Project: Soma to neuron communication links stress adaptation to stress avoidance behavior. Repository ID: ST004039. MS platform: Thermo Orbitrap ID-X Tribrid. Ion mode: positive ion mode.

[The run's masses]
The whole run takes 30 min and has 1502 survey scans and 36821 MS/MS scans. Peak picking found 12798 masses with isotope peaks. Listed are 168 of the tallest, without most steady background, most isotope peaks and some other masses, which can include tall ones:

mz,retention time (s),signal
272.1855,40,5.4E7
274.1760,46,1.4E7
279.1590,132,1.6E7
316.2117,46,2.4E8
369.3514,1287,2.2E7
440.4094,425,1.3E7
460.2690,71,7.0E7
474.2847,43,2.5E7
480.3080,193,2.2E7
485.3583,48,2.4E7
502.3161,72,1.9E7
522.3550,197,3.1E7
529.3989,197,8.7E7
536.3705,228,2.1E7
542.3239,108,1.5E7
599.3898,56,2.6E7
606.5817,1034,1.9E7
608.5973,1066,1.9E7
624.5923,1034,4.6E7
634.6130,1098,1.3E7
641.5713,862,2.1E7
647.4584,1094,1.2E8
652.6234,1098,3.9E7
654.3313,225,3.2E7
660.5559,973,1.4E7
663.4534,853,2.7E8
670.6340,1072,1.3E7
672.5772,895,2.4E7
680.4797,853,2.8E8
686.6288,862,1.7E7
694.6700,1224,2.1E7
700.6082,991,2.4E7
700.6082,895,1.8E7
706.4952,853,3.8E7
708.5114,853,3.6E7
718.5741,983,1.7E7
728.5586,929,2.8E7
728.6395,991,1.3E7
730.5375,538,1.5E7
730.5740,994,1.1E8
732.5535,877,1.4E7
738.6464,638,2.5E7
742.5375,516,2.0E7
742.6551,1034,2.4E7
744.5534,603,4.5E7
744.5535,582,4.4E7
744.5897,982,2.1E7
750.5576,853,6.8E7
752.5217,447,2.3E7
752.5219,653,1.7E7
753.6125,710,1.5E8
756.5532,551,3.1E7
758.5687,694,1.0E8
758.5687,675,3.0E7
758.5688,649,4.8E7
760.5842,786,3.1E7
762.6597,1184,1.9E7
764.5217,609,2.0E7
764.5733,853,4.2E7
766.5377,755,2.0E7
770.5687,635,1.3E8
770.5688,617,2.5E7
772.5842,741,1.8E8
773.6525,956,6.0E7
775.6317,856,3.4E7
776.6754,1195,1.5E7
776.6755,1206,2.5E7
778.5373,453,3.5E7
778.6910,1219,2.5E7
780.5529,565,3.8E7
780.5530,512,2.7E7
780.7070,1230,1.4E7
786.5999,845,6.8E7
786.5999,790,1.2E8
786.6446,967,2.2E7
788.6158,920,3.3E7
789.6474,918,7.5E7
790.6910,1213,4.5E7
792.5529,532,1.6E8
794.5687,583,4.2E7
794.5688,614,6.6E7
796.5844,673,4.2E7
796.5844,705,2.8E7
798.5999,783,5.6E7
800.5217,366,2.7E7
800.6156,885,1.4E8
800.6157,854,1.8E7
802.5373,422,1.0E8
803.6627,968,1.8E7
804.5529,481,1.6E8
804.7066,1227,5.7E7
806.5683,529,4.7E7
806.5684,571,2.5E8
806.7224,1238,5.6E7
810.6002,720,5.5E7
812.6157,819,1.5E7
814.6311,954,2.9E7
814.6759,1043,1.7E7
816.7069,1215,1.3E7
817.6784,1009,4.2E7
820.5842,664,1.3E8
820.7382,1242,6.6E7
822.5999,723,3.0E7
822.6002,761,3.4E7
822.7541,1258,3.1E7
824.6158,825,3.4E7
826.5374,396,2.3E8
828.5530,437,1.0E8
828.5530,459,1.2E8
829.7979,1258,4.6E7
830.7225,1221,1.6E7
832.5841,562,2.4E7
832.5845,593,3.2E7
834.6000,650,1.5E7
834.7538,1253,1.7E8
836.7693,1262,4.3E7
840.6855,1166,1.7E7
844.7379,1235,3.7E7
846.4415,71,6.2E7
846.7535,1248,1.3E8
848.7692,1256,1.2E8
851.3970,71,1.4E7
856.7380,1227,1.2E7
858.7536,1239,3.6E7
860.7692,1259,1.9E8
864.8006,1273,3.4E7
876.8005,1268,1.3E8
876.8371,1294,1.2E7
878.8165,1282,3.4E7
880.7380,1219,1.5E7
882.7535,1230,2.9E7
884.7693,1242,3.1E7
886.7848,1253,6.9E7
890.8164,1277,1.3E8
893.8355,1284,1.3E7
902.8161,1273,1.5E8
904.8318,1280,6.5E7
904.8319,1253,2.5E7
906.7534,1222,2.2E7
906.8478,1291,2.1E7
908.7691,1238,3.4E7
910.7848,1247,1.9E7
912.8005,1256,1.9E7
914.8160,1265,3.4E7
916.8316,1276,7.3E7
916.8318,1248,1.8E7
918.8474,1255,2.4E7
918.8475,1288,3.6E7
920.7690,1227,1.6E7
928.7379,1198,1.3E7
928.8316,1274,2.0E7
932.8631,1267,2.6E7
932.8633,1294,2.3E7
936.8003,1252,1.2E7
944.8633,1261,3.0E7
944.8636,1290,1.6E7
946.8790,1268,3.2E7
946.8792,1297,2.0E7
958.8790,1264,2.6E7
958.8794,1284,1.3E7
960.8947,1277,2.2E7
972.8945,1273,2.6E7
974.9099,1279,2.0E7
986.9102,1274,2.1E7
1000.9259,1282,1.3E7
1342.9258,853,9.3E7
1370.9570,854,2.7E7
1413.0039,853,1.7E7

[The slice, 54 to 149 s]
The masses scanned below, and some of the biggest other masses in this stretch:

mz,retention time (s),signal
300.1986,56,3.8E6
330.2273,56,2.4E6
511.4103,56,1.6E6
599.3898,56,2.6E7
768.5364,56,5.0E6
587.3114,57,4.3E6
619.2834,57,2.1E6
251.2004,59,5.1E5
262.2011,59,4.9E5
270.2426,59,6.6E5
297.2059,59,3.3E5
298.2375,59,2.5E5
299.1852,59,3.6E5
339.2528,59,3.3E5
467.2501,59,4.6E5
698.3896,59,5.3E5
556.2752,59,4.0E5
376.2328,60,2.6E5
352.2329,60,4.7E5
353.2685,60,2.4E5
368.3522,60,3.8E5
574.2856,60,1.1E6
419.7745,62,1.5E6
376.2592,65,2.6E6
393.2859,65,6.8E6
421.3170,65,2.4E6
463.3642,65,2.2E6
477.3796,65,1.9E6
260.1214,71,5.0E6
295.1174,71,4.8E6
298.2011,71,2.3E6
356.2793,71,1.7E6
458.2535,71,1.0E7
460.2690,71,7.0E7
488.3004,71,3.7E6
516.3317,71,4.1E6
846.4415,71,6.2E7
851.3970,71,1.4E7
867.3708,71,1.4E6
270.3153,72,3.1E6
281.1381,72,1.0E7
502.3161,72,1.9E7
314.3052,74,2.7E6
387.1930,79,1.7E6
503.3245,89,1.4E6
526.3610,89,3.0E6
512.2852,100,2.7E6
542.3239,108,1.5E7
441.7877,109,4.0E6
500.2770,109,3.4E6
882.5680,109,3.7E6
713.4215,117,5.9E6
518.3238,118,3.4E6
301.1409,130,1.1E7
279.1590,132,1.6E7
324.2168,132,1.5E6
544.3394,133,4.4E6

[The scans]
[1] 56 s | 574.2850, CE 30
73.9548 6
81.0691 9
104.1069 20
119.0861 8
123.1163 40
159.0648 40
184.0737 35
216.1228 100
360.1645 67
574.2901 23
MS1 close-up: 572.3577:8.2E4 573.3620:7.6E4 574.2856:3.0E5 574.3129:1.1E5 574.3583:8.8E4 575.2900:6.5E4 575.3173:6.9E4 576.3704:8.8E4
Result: Fragments with one fitting formula: 159.0648 C7H11O4+, 123.1163 C9H15+, 104.1069 C5H14NO+. Possible markers: 104.1069 (choline). Formula: undetermined. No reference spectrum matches.

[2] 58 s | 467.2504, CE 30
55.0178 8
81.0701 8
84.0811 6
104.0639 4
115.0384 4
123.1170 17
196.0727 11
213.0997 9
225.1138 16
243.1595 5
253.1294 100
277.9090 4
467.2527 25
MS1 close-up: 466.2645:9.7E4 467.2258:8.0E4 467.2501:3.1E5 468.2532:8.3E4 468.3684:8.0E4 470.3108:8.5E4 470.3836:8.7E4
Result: Fragments with one fitting formula: 123.1170 C9H15+, 81.0701 C6H9+, 55.0178 C3H3O+. Formula: undetermined. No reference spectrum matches.

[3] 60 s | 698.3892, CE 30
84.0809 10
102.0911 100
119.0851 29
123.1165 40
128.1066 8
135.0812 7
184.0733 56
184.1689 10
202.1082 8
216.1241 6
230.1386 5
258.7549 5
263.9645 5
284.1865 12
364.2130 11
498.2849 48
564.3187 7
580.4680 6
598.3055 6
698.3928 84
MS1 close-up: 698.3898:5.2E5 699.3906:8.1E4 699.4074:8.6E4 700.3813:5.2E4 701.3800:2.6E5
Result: Fragments with one fitting formula: 128.1066 C7H14NO+, 123.1165 C9H15+, 119.0851 C9H11+, 102.0911 C5H12NO+, 84.0809 C5H10N+. Formula: undetermined. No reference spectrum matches.

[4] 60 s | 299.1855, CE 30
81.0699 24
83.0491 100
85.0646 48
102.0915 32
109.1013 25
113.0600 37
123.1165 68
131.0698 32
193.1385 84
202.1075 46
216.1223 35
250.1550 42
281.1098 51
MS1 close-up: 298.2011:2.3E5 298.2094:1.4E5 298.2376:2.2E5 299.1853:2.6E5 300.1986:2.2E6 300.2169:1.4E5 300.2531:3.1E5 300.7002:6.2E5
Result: Ion formula probably C16H27O5+. Another ion of the same compound would help confirm this. (p = 0.86).
Fragment ions:
  81.0699 = C6H9+
  83.0491 = C5H7O+
  85.0646 = C5H9O+
  109.1013 = C8H13+
  113.0600 = C6H9O2+
  123.1165 = C9H15+
  131.0698 = C6H11O3+
  250.1550 = C15H22O3+•

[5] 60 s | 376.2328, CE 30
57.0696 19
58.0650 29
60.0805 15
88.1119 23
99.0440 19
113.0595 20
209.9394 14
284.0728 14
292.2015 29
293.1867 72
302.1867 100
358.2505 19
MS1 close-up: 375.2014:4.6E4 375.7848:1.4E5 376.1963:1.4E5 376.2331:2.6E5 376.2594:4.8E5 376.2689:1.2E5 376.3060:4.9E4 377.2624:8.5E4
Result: Ion formula probably C18H34NO7+. Another ion of the same compound would help confirm this. The spectrum may be mixed.

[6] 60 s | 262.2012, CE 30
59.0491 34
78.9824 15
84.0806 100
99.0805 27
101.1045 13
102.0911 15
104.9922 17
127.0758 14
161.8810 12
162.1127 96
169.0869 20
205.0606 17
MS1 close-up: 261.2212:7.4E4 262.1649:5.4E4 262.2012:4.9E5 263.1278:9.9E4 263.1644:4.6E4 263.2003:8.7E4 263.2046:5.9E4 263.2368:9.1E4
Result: Ion formula probably C13H28NO4+. (p = 0.81).
Fragment ions:
  59.0491 = C3H7O+
  84.0806 = C5H10N+
  99.0805 = C6H11O+
  102.0911 = C5H12NO+
  127.0758 = C7H11O2+
  162.1127 = C7H16NO3+

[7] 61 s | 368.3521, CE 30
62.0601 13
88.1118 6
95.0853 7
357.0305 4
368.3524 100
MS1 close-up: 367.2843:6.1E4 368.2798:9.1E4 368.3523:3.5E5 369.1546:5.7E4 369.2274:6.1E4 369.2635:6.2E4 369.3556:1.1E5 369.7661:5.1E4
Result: Tentatively the lipid NAE 21:1 (C23H45NO2, [M+H]+). (p = 0.67).
Fragment ions:
  62.0601 = C2H8NO+
  88.1118 = C5H14N+
  95.0853 = C7H11+
  368.3524 = C23H46NO2+ precursor

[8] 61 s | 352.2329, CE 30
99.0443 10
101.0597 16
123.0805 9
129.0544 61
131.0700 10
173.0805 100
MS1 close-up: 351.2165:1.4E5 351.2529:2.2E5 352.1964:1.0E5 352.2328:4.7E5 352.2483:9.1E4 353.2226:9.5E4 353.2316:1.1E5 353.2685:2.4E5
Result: Ion C16H34NO7+, likely [M+NH4]+ of C16H30O7; structure open. (p = 0.96).
Possible structures for C16H30O7 [M+NH4]+ (probability):
  CCCCOCCOCCOCCOC(=O)CCCC(=O)OC (in silico) 18%
  not listed 82%
Fragment ions:
  99.0443 = C5H7O2+
  101.0597 = C5H9O2+
  123.0805 = C8H11O+
  129.0544 = C6H9O3+
  131.0700 = C6H11O3+
  173.0805 = C8H13O4+

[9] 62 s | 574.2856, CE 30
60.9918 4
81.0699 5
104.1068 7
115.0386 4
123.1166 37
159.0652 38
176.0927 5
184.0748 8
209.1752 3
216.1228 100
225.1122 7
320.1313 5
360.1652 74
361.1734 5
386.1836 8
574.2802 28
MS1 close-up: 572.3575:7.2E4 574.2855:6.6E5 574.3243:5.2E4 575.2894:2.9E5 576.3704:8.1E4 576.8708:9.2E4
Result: Ion formula probably C27H44NO12+. (p = 0.78).
Fragment ions:
  81.0699 = C6H9+
  104.1068 = C5H14NO+
  123.1166 = C9H15+
  159.0652 = C7H11O4+
  184.0748 = C12H10NO+
  216.1228 = C10H18NO4+
  225.1122 = C12H17O4+
  360.1652 = C16H26NO8+
  574.2802 = C27H44NO12+ precursor

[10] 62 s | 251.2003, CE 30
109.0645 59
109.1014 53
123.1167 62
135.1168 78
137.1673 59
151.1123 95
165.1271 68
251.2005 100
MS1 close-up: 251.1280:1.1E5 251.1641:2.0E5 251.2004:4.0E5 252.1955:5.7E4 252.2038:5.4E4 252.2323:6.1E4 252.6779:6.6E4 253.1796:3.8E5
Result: Ion formula probably C16H27O2+. (p = 0.88).
Possible structures for C16H26O2 [M+H]+ (probability):
  11-hydroxy-4,8,12-trimethyltrideca-3,7,12-trien-2-one, C=C(C)C(O)CCC(C)=CCCC(C)=CC(C)=O 10%
  CC1C(C)C2OC1C1C(C3CCCC3)OCC21C 4%
  not listed 86%
Fragment ions:
  109.0645 = C7H9O+
  109.1014 = C8H13+
  123.1167 = C9H15+
  135.1168 = C10H15+
  151.1123 = C10H15O+
  165.1271 = C11H17O+ (C5H10O lost)
  251.2005 = C16H27O2+ precursor

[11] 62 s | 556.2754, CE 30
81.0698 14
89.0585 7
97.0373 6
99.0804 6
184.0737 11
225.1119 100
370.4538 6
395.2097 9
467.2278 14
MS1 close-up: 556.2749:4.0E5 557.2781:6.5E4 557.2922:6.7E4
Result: Ion C27H42NO11+, likely [M+NH4]+ of C27H38O11; structure open. (p = 0.84). Likely class: Carboxylic acids and derivatives.
Possible structures for C27H38O11 [M+NH4]+ (probability):
  C=CC(=O)OCC(CC)(COCCC(=O)OCC(CC)(COC(=O)C=C)COC(=O)C=C)COC(=O)C=C 46%
  C=CC(=O)OCCC(=O)OCC(CC)(COCC(CC)(COC(=O)C=C)COC(=O)C=C)COC(=O)C=C (in silico) 4%
  not listed 50%
Fragment ions:
  81.0698 = C6H9+
  99.0804 = C6H11O+
  225.1119 = C12H17O4+
  467.2278 = C24H35O9+ (C3H7NO2 lost)

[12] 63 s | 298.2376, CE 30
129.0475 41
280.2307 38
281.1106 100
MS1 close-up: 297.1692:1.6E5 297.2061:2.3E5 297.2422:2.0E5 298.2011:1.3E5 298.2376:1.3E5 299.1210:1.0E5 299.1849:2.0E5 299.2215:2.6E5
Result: Ion formula probably C17H32NO3+. A better scan would help confirm this. Much of the strong signal is not assigned to this ion. The spectrum may be mixed.

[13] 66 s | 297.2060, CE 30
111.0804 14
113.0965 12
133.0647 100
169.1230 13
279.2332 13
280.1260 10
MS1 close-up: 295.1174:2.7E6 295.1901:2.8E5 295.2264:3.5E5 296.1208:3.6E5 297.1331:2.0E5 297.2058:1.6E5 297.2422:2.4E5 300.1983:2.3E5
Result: Ion formula probably C17H29O4+. A better scan would help confirm this. (p = 0.81) The spectrum may be mixed.
Possible structures for C17H28O4 [M+H]+ (probability):
  10-Deoxymethynolide, CCC1OC(=O)C(C)C(O)C(C)CC(C)C(=O)C=CC1C 28%
  COC1OC2(OC)CC3(O)CCCC(C)C3(C)CC2=C1C 3%
  COC1OCC2=C1CC(C)(OC)C1CC(C)(C)CC1C2O 3%
  not listed 66%
Fragment ions:
  111.0804 = C7H11O+
  113.0965 = C7H13O+
  133.0647 = C9H9O+

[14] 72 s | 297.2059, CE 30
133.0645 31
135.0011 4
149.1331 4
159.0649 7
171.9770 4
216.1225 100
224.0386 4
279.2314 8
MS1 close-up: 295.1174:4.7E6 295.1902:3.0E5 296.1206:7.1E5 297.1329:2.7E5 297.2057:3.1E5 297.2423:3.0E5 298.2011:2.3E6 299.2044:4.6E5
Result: Ion formula probably C17H29O4+. Another ion of the same compound would help confirm this. Much of the strong signal is not assigned to this ion. The spectrum may be mixed.

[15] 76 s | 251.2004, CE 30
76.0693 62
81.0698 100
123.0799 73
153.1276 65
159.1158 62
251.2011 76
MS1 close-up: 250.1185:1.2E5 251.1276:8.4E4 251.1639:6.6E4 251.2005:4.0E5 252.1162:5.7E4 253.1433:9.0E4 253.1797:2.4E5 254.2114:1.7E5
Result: Ion formula C16H27O2+; adduct and structure open. (p = 0.92).
Possible structures for C16H26O2 [M+H]+ (probability):
  1-methoxy-4,4,8-trimethyltricyclo[6.3.1.02,5]dodecan-9-one, COC12CCC(=O)C(C)(CCC3C1CC3(C)C)C2 18%
  CC1CC2C3C(CC1O)C1C2C1C3OC(C)(C)C 10%
  not listed 72%
Fragment ions:
  81.0698 = C6H9+
  123.0799 = C8H11O+
  153.1276 = C10H17O+ (C6H10O lost)
  251.2011 = C16H27O2+ precursor

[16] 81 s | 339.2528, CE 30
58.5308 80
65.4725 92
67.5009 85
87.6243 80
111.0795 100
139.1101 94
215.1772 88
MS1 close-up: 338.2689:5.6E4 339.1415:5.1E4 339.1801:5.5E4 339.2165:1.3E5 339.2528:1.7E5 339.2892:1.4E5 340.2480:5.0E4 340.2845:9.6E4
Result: Ion formula probably C20H35O4+. Much of the strong signal is not assigned to this ion. The spectrum may be mixed.

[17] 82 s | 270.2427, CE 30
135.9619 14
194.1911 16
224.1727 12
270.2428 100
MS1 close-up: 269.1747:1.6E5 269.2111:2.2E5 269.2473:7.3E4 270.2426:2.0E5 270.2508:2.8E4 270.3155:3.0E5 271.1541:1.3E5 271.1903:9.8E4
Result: Ion formula probably C16H32NO2+. A better scan would help confirm this. The spectrum may be mixed.

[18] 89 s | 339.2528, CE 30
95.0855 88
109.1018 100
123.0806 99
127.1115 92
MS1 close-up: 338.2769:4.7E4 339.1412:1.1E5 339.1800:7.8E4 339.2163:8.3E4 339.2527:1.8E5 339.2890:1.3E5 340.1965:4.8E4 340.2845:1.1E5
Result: Ion formula C20H35O4+; adduct and structure open. (p = 0.99).
Possible structures for C20H34O4 [M+H]+ (probability):
  Nuapapuin a methyl ester, COC(=O)C(C)C1CCC(C)(CCC2=C(C)CCCC2(C)C)OO1 29%
  not listed 71%
Fragment ions:
  95.0855 = C7H11+
  109.1018 = C8H13+
  123.0806 = C8H11O+
  127.1115 = C8H15O+

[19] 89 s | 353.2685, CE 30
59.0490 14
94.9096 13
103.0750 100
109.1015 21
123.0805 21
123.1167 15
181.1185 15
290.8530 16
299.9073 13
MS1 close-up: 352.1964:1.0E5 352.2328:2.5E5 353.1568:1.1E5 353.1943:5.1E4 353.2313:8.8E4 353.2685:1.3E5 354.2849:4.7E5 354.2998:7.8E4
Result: Ion formula probably C21H37O4+. (p = 0.59) The spectrum may be mixed.
Possible structures for C21H36O4 [M+H]+ (probability):
  COCCOCCOCCOc1ccc(C(C)(C)CC(C)(C)C)cc1 25%
  not listed 75%
Fragment ions:
  59.0490 = C3H7O+
  103.0750 = C5H11O2+
  109.1015 = C8H13+
  123.0805 = C8H11O+
  123.1167 = C9H15+

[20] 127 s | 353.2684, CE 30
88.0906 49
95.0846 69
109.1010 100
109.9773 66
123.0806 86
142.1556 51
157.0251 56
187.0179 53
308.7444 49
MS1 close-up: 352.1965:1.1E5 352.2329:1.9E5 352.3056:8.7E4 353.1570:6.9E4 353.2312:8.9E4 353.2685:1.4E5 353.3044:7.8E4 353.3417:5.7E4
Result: Ion formula probably C21H37O4+. A better scan would help confirm this. The spectrum may be mixed.

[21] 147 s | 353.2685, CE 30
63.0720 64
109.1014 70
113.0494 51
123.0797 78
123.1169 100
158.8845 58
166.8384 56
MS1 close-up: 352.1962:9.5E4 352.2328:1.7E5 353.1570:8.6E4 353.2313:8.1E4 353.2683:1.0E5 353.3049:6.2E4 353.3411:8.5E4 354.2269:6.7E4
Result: Ion formula C21H37O4+; adduct and structure open. A better scan would help confirm this. (p = 0.95) The spectrum may be mixed.
Fragment ions:
  109.1014 = C8H13+
  123.0797 = C8H11O+
  123.1169 = C9H15+

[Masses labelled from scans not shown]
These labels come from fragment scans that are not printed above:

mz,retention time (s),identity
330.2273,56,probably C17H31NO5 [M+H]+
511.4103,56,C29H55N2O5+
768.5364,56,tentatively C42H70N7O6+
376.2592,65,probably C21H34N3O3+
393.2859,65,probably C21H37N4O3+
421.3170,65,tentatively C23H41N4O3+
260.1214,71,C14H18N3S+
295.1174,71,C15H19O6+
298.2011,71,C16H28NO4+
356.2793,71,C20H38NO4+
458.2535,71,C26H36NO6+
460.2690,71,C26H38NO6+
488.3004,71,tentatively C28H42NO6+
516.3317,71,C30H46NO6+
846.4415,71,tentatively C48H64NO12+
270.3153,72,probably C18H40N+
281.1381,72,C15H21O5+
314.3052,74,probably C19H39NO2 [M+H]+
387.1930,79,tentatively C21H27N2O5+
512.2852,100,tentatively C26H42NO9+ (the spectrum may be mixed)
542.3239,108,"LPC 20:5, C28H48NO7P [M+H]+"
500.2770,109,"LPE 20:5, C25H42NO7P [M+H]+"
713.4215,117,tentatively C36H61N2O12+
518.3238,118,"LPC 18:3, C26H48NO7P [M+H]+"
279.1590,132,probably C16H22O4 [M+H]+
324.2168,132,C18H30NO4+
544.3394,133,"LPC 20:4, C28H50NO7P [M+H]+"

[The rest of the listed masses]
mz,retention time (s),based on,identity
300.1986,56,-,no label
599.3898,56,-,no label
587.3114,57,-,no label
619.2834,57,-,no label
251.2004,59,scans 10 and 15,tentatively C16H27O2+
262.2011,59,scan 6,tentatively C13H28NO4+
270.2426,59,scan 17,tentatively C16H32NO2+ (the spectrum may be mixed)
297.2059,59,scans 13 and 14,tentatively C17H29O4+ (the spectrum may be mixed)
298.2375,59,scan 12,tentatively C17H32NO3+ (the spectrum may be mixed)
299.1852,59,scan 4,tentatively C16H27O5+
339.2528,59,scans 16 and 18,tentatively C20H35O4+ (the spectrum may be mixed)
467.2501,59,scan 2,no label
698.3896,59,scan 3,no label
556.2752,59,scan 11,probably C27H38O11 [M+NH4]+
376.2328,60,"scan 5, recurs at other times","tentatively C18H34NO7+ (the spectrum may be mixed) (perhaps background, or a peak's tail)"
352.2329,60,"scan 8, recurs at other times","probably C16H30O7 [M+NH4]+ (perhaps background, or a peak's tail)"
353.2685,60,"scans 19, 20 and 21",tentatively C21H37O4+ (the spectrum may be mixed)
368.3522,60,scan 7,"tentatively NAE 21:1, C23H45NO2 [M+H]+"
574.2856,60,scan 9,tentatively C27H44NO12+
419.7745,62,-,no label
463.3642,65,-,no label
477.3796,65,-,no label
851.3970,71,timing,probably [M+Na]+ of the molecule that gives 846.4415 (tentatively C48H60O12)
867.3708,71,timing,probably [M+K]+ of the molecule that gives 846.4415 (tentatively C48H60O12)
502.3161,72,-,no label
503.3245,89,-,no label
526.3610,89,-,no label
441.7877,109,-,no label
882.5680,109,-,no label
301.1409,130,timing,probably [M+Na]+ of the molecule that gives 279.1590 (C16H22O4)

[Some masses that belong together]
- At 71 s, 3 masses probably come from one molecule, C48H60O12: 846.4415 [M+NH4]+, 851.3970 [M+Na]+ and 867.3708 [M+K]+.
- At 132 s, 2 masses probably come from one molecule, C16H22O4: 279.1590 [M+H]+ and 301.1409 [M+Na]+.